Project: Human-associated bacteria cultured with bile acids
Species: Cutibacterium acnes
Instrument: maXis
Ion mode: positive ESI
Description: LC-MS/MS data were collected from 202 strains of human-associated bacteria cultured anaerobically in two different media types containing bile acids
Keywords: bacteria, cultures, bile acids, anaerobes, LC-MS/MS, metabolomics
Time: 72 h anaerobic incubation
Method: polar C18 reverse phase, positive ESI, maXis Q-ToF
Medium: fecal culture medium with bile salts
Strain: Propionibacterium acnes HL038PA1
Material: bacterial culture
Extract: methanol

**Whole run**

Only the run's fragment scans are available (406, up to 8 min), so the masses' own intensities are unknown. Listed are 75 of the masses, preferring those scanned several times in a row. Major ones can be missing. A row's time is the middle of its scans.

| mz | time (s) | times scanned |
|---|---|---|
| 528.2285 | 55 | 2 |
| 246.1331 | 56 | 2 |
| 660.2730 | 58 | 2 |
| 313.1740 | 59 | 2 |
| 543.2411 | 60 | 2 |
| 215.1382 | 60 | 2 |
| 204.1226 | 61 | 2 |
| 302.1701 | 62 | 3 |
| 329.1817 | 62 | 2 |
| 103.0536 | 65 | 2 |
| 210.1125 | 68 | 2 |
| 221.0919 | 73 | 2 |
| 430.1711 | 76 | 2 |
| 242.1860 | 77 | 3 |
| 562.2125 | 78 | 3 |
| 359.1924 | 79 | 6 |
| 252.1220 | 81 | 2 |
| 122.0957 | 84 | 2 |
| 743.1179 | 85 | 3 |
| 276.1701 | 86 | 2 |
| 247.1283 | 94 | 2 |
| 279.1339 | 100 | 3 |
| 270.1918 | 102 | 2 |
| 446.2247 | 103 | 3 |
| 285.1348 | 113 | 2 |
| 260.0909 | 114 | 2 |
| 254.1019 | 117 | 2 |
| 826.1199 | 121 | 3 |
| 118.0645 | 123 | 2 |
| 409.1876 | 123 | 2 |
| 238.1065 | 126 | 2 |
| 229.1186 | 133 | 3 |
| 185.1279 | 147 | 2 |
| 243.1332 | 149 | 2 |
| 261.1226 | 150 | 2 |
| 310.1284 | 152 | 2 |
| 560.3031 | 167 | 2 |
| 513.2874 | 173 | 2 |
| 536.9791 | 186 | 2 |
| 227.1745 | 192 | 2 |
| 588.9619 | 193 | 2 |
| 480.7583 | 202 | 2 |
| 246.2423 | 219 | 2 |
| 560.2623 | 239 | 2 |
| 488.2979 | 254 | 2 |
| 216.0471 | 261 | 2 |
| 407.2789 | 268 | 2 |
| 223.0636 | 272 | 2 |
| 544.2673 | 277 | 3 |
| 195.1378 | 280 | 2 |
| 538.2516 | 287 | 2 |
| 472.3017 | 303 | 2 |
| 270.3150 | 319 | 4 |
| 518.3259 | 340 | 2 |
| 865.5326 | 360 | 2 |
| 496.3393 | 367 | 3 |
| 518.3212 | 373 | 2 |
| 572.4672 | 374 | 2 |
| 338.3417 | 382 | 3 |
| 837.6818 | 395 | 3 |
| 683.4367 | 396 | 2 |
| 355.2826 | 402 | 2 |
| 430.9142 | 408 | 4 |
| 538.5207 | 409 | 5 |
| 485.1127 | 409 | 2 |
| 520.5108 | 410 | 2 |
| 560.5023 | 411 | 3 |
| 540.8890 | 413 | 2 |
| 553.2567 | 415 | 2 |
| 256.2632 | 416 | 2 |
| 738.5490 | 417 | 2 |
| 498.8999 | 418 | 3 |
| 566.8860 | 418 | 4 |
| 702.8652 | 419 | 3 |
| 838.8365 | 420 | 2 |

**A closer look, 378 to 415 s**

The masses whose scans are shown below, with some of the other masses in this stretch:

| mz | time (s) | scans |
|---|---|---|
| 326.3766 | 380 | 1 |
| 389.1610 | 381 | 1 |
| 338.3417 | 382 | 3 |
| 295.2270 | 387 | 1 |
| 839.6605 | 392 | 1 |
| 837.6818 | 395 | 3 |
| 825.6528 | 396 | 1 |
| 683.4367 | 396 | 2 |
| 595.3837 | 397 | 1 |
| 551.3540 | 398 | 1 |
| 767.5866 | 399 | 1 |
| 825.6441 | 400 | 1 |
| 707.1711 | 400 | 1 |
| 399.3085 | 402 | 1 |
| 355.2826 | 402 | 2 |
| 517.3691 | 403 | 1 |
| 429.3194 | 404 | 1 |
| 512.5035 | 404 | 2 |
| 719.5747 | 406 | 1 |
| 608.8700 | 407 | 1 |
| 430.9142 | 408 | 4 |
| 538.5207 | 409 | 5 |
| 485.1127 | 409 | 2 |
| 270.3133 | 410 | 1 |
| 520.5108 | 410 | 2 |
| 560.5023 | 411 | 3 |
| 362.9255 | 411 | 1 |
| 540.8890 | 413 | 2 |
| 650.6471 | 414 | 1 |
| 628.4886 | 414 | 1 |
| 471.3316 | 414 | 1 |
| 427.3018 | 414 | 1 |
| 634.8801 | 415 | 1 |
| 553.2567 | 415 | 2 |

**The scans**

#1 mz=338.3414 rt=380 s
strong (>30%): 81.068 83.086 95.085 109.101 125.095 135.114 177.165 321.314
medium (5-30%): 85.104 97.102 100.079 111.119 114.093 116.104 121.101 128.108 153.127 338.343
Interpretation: The ion is C22H44NO+.

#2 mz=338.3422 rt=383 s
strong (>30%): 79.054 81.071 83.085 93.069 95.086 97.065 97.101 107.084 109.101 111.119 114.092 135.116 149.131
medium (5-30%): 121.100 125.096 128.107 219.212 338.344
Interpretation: Ion C22H44NO+, likely [M+H]+ of C22H43NO; structure open. (p = 0.93). Class: Fatty Acyls.
Peak formulas, by exact mass: 338.344 C22H44NO+ precursor; 135.116 C10H15+; 128.107 C7H14NO+; 125.096 C8H13O+; 109.101 C8H13+; 97.101 C7H13+; 97.065 C6H9O+; 95.086 C7H11+; 93.069 C7H9+; 83.085 C6H11+; 81.071 C6H9+; 79.054 C6H7+

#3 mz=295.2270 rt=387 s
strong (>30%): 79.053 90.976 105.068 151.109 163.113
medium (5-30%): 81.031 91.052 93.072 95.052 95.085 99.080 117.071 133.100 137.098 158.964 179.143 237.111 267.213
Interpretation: The ion is C18H31O3+. Much of the strong signal is not assigned to this ion.

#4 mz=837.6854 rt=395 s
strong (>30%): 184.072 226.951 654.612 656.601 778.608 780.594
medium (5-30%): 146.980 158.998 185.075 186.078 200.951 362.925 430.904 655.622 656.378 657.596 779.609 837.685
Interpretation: Tentative composition C49H94N2O6P+.

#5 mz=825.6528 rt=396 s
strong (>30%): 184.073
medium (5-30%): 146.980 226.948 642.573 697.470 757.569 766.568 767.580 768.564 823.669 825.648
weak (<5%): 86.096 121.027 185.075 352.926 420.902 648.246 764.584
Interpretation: Tentative composition C47H90N2O7P+. A better scan would help confirm this. (p = 0.65).
Peak formulas, by exact mass: 825.648 C47H90N2O7P+ precursor; 767.580 C44H82NO7P+•; 184.073 C5H15NO4P+; 86.096 C5H12N+

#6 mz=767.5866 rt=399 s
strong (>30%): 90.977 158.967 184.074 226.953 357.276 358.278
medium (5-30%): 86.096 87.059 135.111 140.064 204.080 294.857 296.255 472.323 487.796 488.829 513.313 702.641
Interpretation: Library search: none. Formula: undetermined. By mass alone: 86.096 C5H12N+.

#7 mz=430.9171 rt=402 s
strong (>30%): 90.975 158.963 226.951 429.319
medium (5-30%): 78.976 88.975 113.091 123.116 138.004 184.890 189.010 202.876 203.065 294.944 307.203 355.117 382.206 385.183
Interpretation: Likely salt cluster ion. (p = 0.80)

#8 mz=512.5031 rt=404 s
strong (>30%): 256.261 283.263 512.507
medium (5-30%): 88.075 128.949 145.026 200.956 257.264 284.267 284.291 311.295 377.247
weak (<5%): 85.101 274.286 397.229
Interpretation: The ion is C32H66NO3+. A better scan would help confirm this.

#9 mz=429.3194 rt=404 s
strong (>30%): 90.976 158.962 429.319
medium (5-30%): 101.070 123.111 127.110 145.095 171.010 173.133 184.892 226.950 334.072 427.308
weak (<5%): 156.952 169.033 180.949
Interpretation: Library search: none. Formula: undetermined. By mass alone: 173.133 C13H17+, 101.070 C4H9N2O+.

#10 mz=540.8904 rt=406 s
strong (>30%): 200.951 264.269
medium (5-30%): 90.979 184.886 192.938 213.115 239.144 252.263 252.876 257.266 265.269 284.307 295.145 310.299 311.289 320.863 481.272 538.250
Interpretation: Likely inorganic or metal-containing ion. A better scan would help confirm this. (p = 0.64)

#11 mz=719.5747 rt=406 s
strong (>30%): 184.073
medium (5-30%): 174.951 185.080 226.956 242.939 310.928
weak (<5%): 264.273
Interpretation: Tentative composition C39H80N2O7P+. A better scan would help confirm this. (p = 0.74).
Peak formulas, by exact mass: 185.080 C9H13O4+; 184.073 C5H15NO4P+

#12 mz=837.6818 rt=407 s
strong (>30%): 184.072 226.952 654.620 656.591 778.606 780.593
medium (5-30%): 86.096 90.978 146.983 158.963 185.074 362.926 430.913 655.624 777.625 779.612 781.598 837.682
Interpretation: The ion is C47H95N2NaO6P+. A better scan would help confirm this. (p = 0.96).
Peak formulas, by exact mass: 837.682 C47H95N2NaO6P+ precursor; 778.606 C44H86NNaO6P+ loss of C3H9N; 777.625 C44H87N2NaO5P+ loss of C3H8O; 656.591 C41H79NNaO3+; 654.620 C44H80NO2+; 86.096 C5H12N+

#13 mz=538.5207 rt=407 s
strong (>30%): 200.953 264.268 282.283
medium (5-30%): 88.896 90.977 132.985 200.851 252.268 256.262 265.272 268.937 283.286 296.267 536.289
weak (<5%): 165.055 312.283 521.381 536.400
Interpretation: Probably Cer 34:1;O2, C34H67NO3, as [M+H]+.

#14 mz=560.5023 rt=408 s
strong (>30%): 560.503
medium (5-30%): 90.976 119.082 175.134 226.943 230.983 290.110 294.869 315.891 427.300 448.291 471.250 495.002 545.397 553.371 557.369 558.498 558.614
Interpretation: Comes out with scan 13, and together they fit one molecule, C34H67NO3, as [M+H]+ there and [M+Na]+ here. That would make the ion C34H67NNaO3+.

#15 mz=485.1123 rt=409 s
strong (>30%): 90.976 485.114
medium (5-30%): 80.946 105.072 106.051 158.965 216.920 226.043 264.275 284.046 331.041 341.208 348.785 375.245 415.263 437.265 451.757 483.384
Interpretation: The ion is C23H21F3N2NaO3S+. This ion alone may not settle the call.

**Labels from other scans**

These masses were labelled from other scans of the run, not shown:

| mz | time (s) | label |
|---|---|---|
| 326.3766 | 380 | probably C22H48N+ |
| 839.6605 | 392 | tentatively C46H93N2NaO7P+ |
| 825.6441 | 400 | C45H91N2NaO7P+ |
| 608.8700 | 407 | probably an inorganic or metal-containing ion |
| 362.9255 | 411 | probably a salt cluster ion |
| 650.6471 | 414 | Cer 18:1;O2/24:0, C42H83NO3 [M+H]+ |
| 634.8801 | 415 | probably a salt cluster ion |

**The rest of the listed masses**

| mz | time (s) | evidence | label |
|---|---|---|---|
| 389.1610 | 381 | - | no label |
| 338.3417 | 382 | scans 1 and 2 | probably C22H43NO [M+H]+ |
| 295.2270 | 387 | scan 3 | probably C18H31O3+ (the spectrum may be mixed) |
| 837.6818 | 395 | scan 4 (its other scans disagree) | tentatively C49H94N2O6P+ |
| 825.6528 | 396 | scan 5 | tentatively C47H90N2O7P+ |
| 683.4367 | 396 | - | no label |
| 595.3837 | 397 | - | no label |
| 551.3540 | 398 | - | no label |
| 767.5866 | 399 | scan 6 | no label |
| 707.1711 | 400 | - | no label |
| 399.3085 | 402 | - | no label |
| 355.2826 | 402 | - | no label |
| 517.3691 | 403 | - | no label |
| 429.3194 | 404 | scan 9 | no label |
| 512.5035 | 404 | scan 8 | probably C32H66NO3+ |
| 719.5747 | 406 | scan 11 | tentatively C39H80N2O7P+ |
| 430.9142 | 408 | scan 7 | probably a salt cluster ion |
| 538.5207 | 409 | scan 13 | likely Cer 34:1;O2, C34H67NO3 [M+H]+ |
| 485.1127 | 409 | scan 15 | probably C23H21F3N2NaO3S+ |
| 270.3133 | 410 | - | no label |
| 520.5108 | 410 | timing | probably [M+H-H2O]+ of the molecule that gives 538.5207 (likely Cer 34:1;O2) |
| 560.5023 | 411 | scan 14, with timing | probably [M+Na]+ of the molecule that gives 538.5207 (likely Cer 34:1;O2) |
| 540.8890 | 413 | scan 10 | probably an inorganic or metal-containing ion |
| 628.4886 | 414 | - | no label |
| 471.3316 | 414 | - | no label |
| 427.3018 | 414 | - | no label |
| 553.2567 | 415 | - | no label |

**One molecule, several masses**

- At 409 s, 3 masses probably come from one molecule, likely Cer 34:1;O2 (C34H67NO3): 538.5207 [M+H]+, 560.5023 [M+Na]+ and 520.5108 [M+H-H2O]+.